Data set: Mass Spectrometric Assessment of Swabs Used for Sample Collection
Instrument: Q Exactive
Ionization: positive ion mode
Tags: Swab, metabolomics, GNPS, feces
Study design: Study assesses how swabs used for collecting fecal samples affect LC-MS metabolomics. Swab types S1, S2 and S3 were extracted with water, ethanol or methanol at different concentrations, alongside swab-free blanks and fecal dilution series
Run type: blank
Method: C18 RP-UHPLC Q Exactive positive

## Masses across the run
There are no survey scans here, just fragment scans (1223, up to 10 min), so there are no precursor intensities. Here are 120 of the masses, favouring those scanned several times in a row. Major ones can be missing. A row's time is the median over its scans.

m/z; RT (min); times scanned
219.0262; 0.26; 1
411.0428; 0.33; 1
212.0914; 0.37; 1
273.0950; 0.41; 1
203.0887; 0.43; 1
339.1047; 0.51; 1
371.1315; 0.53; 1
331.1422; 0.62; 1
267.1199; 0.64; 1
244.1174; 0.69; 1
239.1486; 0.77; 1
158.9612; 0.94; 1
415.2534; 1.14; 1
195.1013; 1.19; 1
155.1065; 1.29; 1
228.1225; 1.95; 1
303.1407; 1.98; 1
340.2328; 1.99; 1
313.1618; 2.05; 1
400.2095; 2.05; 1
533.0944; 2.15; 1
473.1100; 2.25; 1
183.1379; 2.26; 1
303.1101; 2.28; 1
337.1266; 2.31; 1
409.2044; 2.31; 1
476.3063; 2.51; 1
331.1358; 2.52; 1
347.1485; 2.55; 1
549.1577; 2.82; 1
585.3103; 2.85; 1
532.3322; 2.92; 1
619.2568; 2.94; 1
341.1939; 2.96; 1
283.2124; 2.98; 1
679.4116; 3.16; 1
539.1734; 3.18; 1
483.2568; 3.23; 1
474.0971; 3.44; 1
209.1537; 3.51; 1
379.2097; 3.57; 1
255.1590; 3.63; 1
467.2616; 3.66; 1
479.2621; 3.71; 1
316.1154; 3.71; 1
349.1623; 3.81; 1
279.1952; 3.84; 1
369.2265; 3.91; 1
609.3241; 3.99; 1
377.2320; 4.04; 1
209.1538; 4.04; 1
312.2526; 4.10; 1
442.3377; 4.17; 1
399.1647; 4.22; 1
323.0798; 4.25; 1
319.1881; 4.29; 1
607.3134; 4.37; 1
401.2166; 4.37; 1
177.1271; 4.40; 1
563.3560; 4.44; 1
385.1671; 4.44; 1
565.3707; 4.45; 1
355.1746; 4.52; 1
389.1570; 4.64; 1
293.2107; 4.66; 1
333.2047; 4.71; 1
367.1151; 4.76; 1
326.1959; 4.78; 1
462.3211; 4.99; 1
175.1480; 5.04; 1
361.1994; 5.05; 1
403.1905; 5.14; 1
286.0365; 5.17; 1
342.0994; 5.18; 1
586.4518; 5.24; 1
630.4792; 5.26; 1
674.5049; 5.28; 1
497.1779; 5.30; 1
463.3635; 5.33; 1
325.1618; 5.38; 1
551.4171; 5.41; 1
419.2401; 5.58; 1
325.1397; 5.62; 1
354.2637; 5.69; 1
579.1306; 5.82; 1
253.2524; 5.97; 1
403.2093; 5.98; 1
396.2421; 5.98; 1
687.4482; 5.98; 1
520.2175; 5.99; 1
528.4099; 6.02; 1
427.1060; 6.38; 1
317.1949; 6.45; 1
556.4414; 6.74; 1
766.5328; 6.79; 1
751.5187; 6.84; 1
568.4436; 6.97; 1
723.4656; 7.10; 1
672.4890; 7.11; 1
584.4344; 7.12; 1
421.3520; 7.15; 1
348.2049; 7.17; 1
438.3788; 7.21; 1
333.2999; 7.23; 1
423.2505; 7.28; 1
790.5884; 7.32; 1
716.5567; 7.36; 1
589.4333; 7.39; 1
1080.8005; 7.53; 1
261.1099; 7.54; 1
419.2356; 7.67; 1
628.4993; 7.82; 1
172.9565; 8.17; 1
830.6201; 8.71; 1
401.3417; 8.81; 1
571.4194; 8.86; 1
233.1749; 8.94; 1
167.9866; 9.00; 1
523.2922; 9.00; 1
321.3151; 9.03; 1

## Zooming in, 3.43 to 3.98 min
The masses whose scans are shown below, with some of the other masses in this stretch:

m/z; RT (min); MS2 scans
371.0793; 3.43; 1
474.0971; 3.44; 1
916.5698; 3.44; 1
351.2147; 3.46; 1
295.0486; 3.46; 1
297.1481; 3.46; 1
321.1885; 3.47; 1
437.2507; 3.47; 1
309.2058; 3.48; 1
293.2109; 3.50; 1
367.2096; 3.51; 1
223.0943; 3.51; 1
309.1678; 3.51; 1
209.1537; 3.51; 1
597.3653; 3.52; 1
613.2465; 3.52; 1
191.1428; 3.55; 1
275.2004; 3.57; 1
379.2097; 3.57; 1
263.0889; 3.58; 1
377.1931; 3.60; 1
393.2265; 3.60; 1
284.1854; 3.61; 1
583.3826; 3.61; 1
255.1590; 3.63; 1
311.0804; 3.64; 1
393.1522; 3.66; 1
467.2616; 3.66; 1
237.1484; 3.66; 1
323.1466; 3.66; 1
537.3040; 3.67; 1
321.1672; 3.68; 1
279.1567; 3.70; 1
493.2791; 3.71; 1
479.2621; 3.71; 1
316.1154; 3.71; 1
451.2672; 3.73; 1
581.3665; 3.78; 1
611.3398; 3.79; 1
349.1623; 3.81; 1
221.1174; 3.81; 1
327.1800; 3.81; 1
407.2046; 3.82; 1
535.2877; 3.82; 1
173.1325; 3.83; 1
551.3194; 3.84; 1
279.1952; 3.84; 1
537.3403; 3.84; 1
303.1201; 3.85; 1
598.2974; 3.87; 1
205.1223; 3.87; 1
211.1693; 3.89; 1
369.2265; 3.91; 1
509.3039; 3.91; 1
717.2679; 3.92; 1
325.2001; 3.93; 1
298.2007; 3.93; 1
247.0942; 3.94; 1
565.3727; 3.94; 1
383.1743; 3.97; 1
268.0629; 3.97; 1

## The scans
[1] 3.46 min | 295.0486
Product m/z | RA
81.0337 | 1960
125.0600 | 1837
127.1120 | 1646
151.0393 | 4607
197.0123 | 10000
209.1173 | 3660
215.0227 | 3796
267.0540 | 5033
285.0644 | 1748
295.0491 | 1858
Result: Reads as metal adduct ion. A better scan would help confirm this. (p = 0.80)

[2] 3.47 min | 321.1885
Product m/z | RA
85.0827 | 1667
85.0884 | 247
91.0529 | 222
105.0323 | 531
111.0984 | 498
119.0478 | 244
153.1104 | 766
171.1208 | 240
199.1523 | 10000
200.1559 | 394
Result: Formula candidates: C19H29O2S+, score 0.32.

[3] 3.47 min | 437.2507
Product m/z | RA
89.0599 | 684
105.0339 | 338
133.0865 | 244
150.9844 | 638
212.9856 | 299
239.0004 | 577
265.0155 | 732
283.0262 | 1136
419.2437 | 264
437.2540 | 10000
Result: Low-mass fragments fit 133.0865 C6H13O3+, 89.0599 C4H9O2+. Possible markers: 133.0865 (polyethylene glycol unit), 89.0599 (polyethylene glycol unit).

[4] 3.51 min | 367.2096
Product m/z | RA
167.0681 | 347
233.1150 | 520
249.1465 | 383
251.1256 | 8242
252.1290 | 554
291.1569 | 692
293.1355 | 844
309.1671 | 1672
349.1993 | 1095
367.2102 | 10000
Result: Ion C18H32NaO6+, likely [M+Na]+ of C18H32O6; structure open. (p = 0.88).
Assigned peaks: m/z 167.0681 C7H12NaO3+; m/z 233.1150 C12H18NaO3+; m/z 249.1465 C13H22NaO3+; m/z 251.1256 C12H20NaO4+; m/z 291.1569 C15H24NaO4+ loss of C3H8O2; m/z 293.1355 C14H22NaO5+ loss of C4H10O; m/z 309.1671 C15H26NaO5+ loss of C3H6O; m/z 349.1993 C18H30NaO5+ loss of H2O; m/z 367.2102 precursor

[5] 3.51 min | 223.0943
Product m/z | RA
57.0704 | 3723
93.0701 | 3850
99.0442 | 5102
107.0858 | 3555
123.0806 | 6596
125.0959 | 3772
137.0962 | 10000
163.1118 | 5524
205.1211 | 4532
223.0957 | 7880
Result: Tentative composition C10H16NaO4+. The call may need more than this one scan. (p = 0.68).
Assigned peaks: m/z 57.0704 C4H9+; m/z 93.0701 C7H9+; m/z 99.0442 C5H7O2+; m/z 107.0858 C8H11+; m/z 123.0806 C8H11O+; m/z 125.0959 C8H13O+ loss of C2H3NaO3; m/z 137.0962 C9H13O+ loss of CH3NaO3; m/z 223.0957 precursor

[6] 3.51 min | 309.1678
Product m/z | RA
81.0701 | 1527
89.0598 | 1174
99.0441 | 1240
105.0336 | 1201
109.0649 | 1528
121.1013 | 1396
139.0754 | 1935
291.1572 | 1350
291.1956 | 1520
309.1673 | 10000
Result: Formula candidates: C15H26NaO5+, score 0.14. Precursor loses H2O to 291.1572. Low-mass fragments fit 121.1013 C9H13+, 109.0649 C7H9O+, 99.0441 C5H7O2+, 89.0598 C4H9O2+, 81.0701 C6H9+. Possible markers: 89.0598 (polyethylene glycol unit).

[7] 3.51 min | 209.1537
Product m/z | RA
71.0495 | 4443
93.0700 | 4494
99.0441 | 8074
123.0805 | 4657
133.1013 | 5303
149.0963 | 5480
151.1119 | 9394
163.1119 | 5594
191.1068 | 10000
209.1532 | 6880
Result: Ion C13H21O2+, likely [M+H]+ of C13H20O2; structure open. (p = 0.82).
Assigned peaks: m/z 71.0495 C4H7O+; m/z 93.0700 C7H9+; m/z 99.0441 C5H7O2+; m/z 123.0805 C8H11O+ loss of C5H10O; m/z 133.1013 C10H13+ loss of C3H8O2; m/z 149.0963 C10H13O+ loss of C3H8O; m/z 151.1119 C10H15O+ loss of C3H6O; m/z 163.1119 C11H15O+ loss of C2H6O; m/z 209.1532 precursor

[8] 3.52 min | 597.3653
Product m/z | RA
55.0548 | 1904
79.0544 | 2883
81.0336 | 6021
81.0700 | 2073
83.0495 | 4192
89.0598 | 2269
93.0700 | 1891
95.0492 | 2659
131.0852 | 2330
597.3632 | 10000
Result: Low-mass fragments fit 131.0852 C10H11+, 95.0492 C6H7O+, 93.0700 C7H9+, 89.0598 C4H9O2+, 83.0495 C5H7O+, 81.0700 C6H9+, 81.0336 C5H5O+, 79.0544 C6H7+, 55.0548 C4H7+. Possible markers: 89.0598 (polyethylene glycol unit).

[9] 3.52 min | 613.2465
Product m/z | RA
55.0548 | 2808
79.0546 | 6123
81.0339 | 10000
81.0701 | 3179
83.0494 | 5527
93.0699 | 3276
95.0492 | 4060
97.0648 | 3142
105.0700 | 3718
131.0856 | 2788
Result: Formula candidates: C29H41O14+, score 0.26. Low-mass fragments fit 131.0856 C10H11+, 105.0700 C8H9+, 97.0648 C6H9O+, 95.0492 C6H7O+, 93.0699 C7H9+, 83.0494 C5H7O+, 81.0701 C6H9+, 81.0339 C5H5O+, 79.0546 C6H7+, 55.0548 C4H7+.

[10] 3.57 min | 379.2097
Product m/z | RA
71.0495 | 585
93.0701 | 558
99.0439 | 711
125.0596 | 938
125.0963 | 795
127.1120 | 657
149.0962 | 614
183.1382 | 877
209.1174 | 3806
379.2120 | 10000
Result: Formula candidates: C21H31O6+, score 0.82. Assuming C21H31O6+: fragments: 209.1174 C12H17O3+, 183.1382 C11H19O2+, 149.0962 C10H13O+, 127.1120 C8H15O+, 125.0963 C8H13O+, 125.0596 C7H9O2+, 99.0439 C5H7O2+, 93.0701 C7H9+, 71.0495 C4H7O+.

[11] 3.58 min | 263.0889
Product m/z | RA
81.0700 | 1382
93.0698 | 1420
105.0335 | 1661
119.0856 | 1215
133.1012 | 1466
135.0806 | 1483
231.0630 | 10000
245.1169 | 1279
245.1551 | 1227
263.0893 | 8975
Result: Tentative composition C12H16NaO5+. (p = 0.84).
Assigned peaks: m/z 81.0700 C6H9+; m/z 93.0698 C7H9+; m/z 105.0335 C7H5O+; m/z 119.0856 C9H11+; m/z 133.1012 C10H13+; m/z 135.0806 C9H11O+; m/z 231.0630 C11H12NaO4+ loss of CH4O; m/z 263.0893 precursor

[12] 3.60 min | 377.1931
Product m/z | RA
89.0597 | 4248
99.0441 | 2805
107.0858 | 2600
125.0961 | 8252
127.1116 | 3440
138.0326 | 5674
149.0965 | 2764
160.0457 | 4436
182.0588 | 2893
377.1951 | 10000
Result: Likely CC(=O)OC1C(O)C(C)(O)C(C=CC(=O)O)C2(C)CCCC(C)(C)C12 or a close isomer (C19H30O6, [M+Na]+). (p = 0.73).
Possible structures for C19H30O6 [M+Na]+ (probability): 0.20 CC(=O)OC1C(O)C(C)(O)C(C=CC(=O)O)C2(C)CCCC(C)(C)C12; 0.80 not listed
Assigned peaks: m/z 89.0597 C4H9O2+; m/z 99.0441 C5H7O2+; m/z 107.0858 C8H11+; m/z 125.0961 C8H13O+; m/z 127.1116 C8H15O+; m/z 149.0965 C10H13O+; m/z 377.1951 precursor

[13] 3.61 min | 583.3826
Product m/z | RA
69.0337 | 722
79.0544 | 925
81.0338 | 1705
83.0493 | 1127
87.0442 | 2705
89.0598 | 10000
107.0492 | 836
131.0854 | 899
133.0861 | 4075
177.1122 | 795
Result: Tentative composition C32H55O9+. (p = 0.61).
Assigned peaks: m/z 69.0337 C4H5O+; m/z 79.0544 C6H7+; m/z 81.0338 C5H5O+; m/z 83.0493 C5H7O+; m/z 87.0442 C4H7O2+; m/z 107.0492 C7H7O+; m/z 131.0854 C10H11+

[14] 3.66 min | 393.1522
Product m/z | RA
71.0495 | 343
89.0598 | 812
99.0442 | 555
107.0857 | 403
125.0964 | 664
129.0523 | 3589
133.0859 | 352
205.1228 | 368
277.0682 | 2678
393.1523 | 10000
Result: Ion C18H26NaO8+, likely [M+Na]+ of C18H26O8; structure open. (p = 0.80).
Assigned peaks: m/z 71.0495 C4H7O+; m/z 89.0598 C4H9O2+; m/z 99.0442 C5H7O2+; m/z 107.0857 C8H11+; m/z 125.0964 C8H13O+; m/z 129.0523 C4H10NaO3+; m/z 133.0859 C6H13O3+; m/z 205.1228 C13H17O2+; m/z 277.0682 C12H14NaO6+; m/z 393.1523 precursor

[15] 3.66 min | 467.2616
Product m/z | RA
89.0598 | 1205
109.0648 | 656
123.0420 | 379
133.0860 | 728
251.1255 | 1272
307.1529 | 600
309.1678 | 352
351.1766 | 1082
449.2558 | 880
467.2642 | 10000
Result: Low-mass fragments fit 133.0860 C6H13O3+, 109.0648 C7H9O+, 89.0598 C4H9O2+. Possible markers: 133.0860 (polyethylene glycol unit), 89.0598 (polyethylene glycol unit).

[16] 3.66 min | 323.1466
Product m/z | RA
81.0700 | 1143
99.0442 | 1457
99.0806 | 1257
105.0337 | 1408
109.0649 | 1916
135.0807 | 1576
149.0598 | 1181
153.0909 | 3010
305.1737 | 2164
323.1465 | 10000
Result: Tentative composition C15H24NaO6+. The call may need more than this one scan. (p = 0.63).
Assigned peaks: m/z 81.0700 C6H9+; m/z 99.0442 C5H7O2+; m/z 99.0806 C6H11O+; m/z 105.0337 C7H5O+; m/z 109.0649 C7H9O+; m/z 135.0807 C9H11O+; m/z 149.0598 C9H9O2+; m/z 153.0909 C9H13O2+; m/z 323.1465 precursor

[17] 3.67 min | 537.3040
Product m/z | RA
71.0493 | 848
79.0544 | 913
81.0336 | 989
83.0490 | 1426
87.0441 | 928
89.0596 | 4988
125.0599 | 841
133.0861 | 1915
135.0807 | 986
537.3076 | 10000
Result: Formula candidates: C29H45O9+, score 0.48. Low-mass fragments fit 135.0807 C9H11O+, 133.0861 C6H13O3+, 125.0599 C7H9O2+, 89.0596 C4H9O2+, 87.0441 C4H7O2+, 83.0490 C5H7O+, 81.0336 C5H5O+, 79.0544 C6H7+, 71.0493 C4H7O+. Possible markers: 133.0861 (polyethylene glycol unit), 89.0596 (polyethylene glycol unit).

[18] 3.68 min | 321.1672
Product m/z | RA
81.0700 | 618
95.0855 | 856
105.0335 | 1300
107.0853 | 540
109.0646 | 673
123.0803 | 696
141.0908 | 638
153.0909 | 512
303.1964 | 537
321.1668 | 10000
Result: Tentative composition C16H26NaO5+. (p = 0.69).
Assigned peaks: m/z 81.0700 C6H9+; m/z 95.0855 C7H11+; m/z 105.0335 C7H5O+; m/z 107.0853 C8H11+; m/z 109.0646 C7H9O+; m/z 123.0803 C8H11O+; m/z 141.0908 C8H13O2+; m/z 153.0909 C9H13O2+; m/z 321.1668 precursor

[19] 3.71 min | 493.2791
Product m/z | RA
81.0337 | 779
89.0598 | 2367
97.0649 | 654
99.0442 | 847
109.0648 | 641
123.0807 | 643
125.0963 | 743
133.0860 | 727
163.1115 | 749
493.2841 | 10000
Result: Formula candidates: C27H41O8+, score 0.84. Assuming C27H41O8+: fragment formulas: 163.1115 C11H15O+, 125.0963 C8H13O+, 123.0807 C8H11O+, 109.0648 C7H9O+, 99.0442 C5H7O2+, 97.0649 C6H9O+, 81.0337 C5H5O+.

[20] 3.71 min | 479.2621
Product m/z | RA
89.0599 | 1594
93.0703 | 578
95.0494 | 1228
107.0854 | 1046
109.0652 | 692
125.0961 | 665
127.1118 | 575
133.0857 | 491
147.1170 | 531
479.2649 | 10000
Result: Low-mass fragments fit 147.1170 C11H15+, 133.0857 C6H13O3+, 127.1118 C8H15O+, 125.0961 C8H13O+, 109.0652 C7H9O+, 107.0854 C8H11+, 95.0494 C6H7O+, 93.0703 C7H9+, 89.0599 C4H9O2+. Possible markers: 133.0857 (polyethylene glycol unit), 89.0599 (polyethylene glycol unit).

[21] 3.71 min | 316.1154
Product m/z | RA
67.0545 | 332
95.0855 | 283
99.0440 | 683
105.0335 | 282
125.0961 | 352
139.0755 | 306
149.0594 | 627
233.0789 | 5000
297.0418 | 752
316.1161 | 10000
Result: Tentative composition C15H19NNaO5+. This ion alone may not settle the call. (p = 0.87).
Assigned peaks: m/z 67.0545 C5H7+; m/z 95.0855 C7H11+; m/z 99.0440 C5H7O2+; m/z 105.0335 C7H5O+; m/z 125.0961 C8H13O+; m/z 139.0755 C8H11O2+; m/z 149.0594 C9H9O2+; m/z 233.0789 C11H14NaO4+ loss of C4H5NO; m/z 316.1161 precursor

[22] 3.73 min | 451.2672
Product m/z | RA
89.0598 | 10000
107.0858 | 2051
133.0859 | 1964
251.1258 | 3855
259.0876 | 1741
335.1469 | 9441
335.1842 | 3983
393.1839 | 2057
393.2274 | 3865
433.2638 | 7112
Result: Low-mass fragments fit 133.0859 C6H13O3+, 107.0858 C8H11+, 89.0598 C4H9O2+. Possible markers: 133.0859 (polyethylene glycol unit), 89.0598 (polyethylene glycol unit).

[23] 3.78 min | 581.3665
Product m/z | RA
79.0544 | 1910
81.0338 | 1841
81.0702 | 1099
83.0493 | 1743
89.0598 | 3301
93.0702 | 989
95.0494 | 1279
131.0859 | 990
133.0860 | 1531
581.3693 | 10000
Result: Tentative composition C32H53O9+. A better scan would help confirm this. (p = 0.73).
Assigned peaks: m/z 79.0544 C6H7+; m/z 81.0338 C5H5O+; m/z 81.0702 C6H9+; m/z 83.0493 C5H7O+; m/z 93.0702 C7H9+; m/z 95.0494 C6H7O+; m/z 131.0859 C10H11+; m/z 581.3693 precursor

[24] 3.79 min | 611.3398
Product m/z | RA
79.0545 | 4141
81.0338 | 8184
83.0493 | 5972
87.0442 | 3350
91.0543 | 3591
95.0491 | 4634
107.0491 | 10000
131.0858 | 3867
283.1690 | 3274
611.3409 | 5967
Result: Formula candidates: C32H51O11+, score 0.16. Low-mass fragments fit 131.0858 C10H11+, 107.0491 C7H7O+, 95.0491 C6H7O+, 91.0543 C7H7+, 87.0442 C4H7O2+, 83.0493 C5H7O+, 81.0338 C5H5O+, 79.0545 C6H7+. Possible markers: 91.0543 (benzyl or tropylium).

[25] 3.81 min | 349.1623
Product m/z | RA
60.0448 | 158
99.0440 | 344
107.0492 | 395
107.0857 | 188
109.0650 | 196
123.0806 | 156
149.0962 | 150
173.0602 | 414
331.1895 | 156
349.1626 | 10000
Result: Low-mass fragments fit 149.0962 C10H13O+, 123.0806 C8H11O+, 109.0650 C7H9O+, 107.0857 C8H11+, 107.0492 C7H7O+, 99.0440 C5H7O2+, 60.0448 C2H6NO+.

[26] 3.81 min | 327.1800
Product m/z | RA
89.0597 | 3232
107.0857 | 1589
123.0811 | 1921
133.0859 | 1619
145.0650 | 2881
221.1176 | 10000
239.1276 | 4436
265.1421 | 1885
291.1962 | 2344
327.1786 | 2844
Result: Ion C17H27O6+, likely [M+H]+ of C17H26O6; structure open. (p = 0.79).
Assigned peaks: m/z 89.0597 C4H9O2+; m/z 107.0857 C8H11+; m/z 123.0811 C8H11O+; m/z 133.0859 C6H13O3+; m/z 145.0650 C10H9O+; m/z 221.1176 C13H17O3+; m/z 239.1276 C13H19O4+ loss of C4H8O2; m/z 327.1786 precursor

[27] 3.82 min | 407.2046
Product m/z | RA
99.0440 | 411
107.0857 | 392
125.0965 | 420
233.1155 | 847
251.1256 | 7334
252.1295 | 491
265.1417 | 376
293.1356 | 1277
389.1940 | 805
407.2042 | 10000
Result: Tentative composition C20H32NaO7+. (p = 0.71).
Assigned peaks: m/z 99.0440 C5H7O2+; m/z 107.0857 C8H11+; m/z 125.0965 C8H13O+; m/z 233.1155 C12H18NaO3+; m/z 251.1256 C12H20NaO4+; m/z 265.1417 C13H22NaO4+; m/z 293.1356 C14H22NaO5+; m/z 389.1940 C20H30NaO6+ loss of H2O; m/z 407.2042 precursor

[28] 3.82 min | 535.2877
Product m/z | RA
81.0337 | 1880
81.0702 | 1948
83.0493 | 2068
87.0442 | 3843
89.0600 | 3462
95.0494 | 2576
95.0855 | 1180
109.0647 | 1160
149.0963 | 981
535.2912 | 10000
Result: Low-mass fragments fit 149.0963 C10H13O+, 109.0647 C7H9O+, 95.0855 C7H11+, 95.0494 C6H7O+, 89.0600 C4H9O2+, 87.0442 C4H7O2+, 83.0493 C5H7O+, 81.0702 C6H9+, 81.0337 C5H5O+. Possible markers: 89.0600 (polyethylene glycol unit).

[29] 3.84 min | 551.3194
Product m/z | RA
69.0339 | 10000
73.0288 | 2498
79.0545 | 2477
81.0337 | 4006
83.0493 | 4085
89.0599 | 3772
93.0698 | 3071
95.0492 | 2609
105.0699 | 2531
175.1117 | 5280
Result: Formula candidates: C30H47O9+, score 0.31. Low-mass fragments fit 105.0699 C8H9+, 95.0492 C6H7O+, 93.0698 C7H9+, 89.0599 C4H9O2+, 83.0493 C5H7O+, 81.0337 C5H5O+, 79.0545 C6H7+, 73.0288 C3H5O2+, 69.0339 C4H5O+. Possible markers: 89.0599 (polyethylene glycol unit).

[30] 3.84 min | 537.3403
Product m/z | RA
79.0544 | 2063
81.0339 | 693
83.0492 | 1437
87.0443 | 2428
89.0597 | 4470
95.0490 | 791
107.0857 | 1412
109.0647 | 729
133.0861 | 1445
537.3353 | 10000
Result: Formula candidates: C30H49O8+, score 0.47. Low-mass fragments fit 133.0861 C6H13O3+, 109.0647 C7H9O+, 107.0857 C8H11+, 95.0490 C6H7O+, 89.0597 C4H9O2+, 87.0443 C4H7O2+, 83.0492 C5H7O+, 81.0339 C5H5O+, 79.0544 C6H7+. Possible markers: 133.0861 (polyethylene glycol unit), 89.0597 (polyethylene glycol unit).

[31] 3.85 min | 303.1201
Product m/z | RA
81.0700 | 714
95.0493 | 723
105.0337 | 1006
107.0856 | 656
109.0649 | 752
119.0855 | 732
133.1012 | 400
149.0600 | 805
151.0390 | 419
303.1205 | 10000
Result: Low-mass fragments fit 133.1012 C10H13+, 119.0855 C9H11+, 109.0649 C7H9O+, 107.0856 C8H11+, 95.0493 C6H7O+, 81.0700 C6H9+.

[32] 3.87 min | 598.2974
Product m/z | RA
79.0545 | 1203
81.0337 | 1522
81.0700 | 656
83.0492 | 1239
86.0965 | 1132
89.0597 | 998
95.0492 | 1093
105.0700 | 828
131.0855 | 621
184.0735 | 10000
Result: Formula candidates: C26H49NO12P+, score 0.36; C31H45NNaO9+, score 0.12. Low-mass fragments fit 131.0855 C10H11+, 105.0700 C8H9+, 95.0492 C6H7O+, 89.0597 C4H9O2+, 86.0965 C5H12N+, 83.0492 C5H7O+, 81.0700 C6H9+, 81.0337 C5H5O+, 79.0545 C6H7+.

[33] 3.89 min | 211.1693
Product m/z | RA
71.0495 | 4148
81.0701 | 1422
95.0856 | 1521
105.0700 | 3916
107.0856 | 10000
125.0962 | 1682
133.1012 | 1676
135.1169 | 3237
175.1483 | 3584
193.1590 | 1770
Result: Ion C13H23O2+, likely [M+H]+ of C13H22O2; structure open. (p = 0.91).
Possible structures for C13H22O2 [M+H]+ (probability): 0.09 CC(=O)CCC=C(C)CCC(=O)C(C)C (in silico); 0.07 C=C1CCC(O)C(C)(C)C1CCC(C)=O; 0.04 4-(4-hydroxy-2,6,6-trimethylcyclohexen-1-yl)butan-2-one, CC(=O)CCC1=C(C)CC(O)CC1(C)C; 0.80 not listed
Assigned peaks: m/z 71.0495 C4H7O+; m/z 81.0701 C6H9+; m/z 95.0856 C7H11+; m/z 105.0700 C8H9+; m/z 107.0856 C8H11+; m/z 125.0962 C8H13O+ loss of C5H10O; m/z 133.1012 C10H13+; m/z 135.1169 C10H15+ loss of C3H8O2; m/z 175.1483 C13H19+ loss of 2 H2O; m/z 193.1590 C13H21O+ loss of H2O

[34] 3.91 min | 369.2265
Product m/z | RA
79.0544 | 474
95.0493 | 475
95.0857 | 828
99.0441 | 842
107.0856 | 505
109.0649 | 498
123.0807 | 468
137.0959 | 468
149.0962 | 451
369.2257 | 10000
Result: Tentative composition C20H33O6+. (p = 0.81).
Assigned peaks: m/z 79.0544 C6H7+; m/z 95.0493 C6H7O+; m/z 95.0857 C7H11+; m/z 99.0441 C5H7O2+; m/z 107.0856 C8H11+; m/z 109.0649 C7H9O+; m/z 123.0807 C8H11O+; m/z 137.0959 C9H13O+; m/z 149.0962 C10H13O+; m/z 369.2257 precursor

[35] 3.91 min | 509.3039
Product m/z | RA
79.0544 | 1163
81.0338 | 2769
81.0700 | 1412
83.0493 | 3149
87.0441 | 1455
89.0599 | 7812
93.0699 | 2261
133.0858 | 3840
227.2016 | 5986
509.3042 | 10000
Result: Low-mass fragments fit 133.0858 C6H13O3+, 93.0699 C7H9+, 89.0599 C4H9O2+, 87.0441 C4H7O2+, 83.0493 C5H7O+, 81.0700 C6H9+, 81.0338 C5H5O+, 79.0544 C6H7+. Possible markers: 133.0858 (polyethylene glycol unit), 89.0599 (polyethylene glycol unit).

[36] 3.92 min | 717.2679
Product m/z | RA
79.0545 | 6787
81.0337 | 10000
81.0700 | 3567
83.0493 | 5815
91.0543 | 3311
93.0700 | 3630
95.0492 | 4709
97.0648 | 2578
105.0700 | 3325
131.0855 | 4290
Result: Formula candidates: C43H41O10+, score 0.48. Low-mass fragments fit 131.0855 C10H11+, 105.0700 C8H9+, 97.0648 C6H9O+, 95.0492 C6H7O+, 93.0700 C7H9+, 91.0543 C7H7+, 83.0493 C5H7O+, 81.0700 C6H9+, 81.0337 C5H5O+, 79.0545 C6H7+. Possible markers: 91.0543 (benzyl or tropylium).

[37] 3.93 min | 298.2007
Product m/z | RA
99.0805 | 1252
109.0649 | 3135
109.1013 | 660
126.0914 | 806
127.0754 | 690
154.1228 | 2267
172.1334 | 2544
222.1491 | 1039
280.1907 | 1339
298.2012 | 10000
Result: Ion formula C16H28NO4+; adduct and structure open. (p = 1.00).
Assigned peaks: m/z 99.0805 C6H11O+; m/z 109.0649 C7H9O+; m/z 109.1013 C8H13+; m/z 126.0914 C7H12NO+; m/z 127.0754 C7H11O2+; m/z 154.1228 C9H16NO+; m/z 172.1334 C9H18NO2+; m/z 222.1491 C13H20NO2+ loss of C3H8O2; m/z 280.1907 C16H26NO3+ loss of H2O; m/z 298.2012 precursor

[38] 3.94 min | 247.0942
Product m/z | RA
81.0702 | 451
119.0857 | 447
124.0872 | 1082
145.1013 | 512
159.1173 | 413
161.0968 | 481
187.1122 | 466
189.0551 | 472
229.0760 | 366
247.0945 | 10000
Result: Tentative composition C12H16NaO4+. A better scan would help confirm this. (p = 0.75).
Assigned peaks: m/z 81.0702 C6H9+; m/z 119.0857 C9H11+; m/z 145.1013 C11H13+; m/z 161.0968 C11H13O+ loss of CH3NaO3; m/z 247.0945 precursor

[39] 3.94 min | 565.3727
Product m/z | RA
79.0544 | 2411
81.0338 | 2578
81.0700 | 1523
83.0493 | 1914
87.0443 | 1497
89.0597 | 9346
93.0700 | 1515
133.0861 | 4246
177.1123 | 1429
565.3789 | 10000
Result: Formula candidates: C32H53O8+, score 0.90. Assuming C32H53O8+: assigned ions: 93.0700 C7H9+, 87.0443 C4H7O2+, 83.0493 C5H7O+, 81.0700 C6H9+, 81.0338 C5H5O+, 79.0544 C6H7+.

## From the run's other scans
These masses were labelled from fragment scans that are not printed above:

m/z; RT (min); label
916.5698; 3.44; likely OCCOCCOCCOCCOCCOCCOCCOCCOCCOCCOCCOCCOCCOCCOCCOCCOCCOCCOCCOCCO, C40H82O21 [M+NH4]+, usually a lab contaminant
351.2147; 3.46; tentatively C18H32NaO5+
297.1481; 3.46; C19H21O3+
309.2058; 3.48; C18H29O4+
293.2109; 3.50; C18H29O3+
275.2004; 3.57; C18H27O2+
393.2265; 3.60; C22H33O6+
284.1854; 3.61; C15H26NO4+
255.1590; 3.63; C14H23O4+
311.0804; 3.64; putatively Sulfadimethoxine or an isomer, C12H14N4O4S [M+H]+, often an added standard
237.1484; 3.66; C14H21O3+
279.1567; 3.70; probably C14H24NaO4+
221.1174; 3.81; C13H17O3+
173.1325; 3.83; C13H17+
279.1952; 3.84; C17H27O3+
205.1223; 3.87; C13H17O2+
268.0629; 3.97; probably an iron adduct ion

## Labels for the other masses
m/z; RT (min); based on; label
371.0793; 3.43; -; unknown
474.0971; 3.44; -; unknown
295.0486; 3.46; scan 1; probably a metal adduct ion
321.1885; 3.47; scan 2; unknown
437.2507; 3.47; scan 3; unknown
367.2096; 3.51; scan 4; probably C18H32O6 [M+Na]+
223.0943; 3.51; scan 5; tentatively C10H16NaO4+
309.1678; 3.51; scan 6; unknown
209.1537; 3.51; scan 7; probably C13H20O2 [M+H]+
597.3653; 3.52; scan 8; unknown
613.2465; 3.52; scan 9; unknown
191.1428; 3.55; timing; probably [M+H-H2O]+ of the molecule that gives 209.1537 (C13H20O2)
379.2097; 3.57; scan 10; unknown
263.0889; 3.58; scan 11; tentatively C12H16NaO5+
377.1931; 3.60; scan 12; likely CC(=O)OC1C(O)C(C)(O)C(C=CC(=O)O)C2(C)CCCC(C)(C)C12 or an isomer, C19H30O6 [M+Na]+
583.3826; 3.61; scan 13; tentatively C32H55O9+
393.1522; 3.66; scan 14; probably C18H26O8 [M+Na]+
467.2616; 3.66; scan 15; unknown
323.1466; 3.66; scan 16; tentatively C15H24NaO6+
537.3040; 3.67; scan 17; unknown
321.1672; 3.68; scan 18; tentatively C16H26NaO5+
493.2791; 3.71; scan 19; unknown
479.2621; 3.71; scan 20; unknown
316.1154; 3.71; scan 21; tentatively C15H19NNaO5+
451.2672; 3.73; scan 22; unknown
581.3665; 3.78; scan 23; tentatively C32H53O9+
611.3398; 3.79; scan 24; unknown
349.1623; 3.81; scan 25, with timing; probably [M+Na]+ of the molecule that gives 327.1800 (C17H26O6)
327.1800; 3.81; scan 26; probably C17H26O6 [M+H]+
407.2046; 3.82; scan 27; tentatively C20H32NaO7+
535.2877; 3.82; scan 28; unknown
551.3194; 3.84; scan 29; unknown
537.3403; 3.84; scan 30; unknown
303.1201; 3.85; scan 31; unknown
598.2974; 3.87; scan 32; unknown
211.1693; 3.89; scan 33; probably C13H22O2 [M+H]+
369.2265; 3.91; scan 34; tentatively C20H33O6+
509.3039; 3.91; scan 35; unknown
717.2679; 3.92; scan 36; unknown
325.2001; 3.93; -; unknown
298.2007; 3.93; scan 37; C16H28NO4+
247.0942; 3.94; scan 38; tentatively C12H16NaO4+
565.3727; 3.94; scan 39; unknown
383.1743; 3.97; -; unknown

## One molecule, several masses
- At 3.51 min, 2 masses probably come from one molecule, C13H20O2: 209.1537 [M+H]+ and 191.1428 [M+H-H2O]+.
- At 3.81 min, 2 masses probably come from one molecule, C17H26O6: 327.1800 [M+H]+ and 349.1623 [M+Na]+.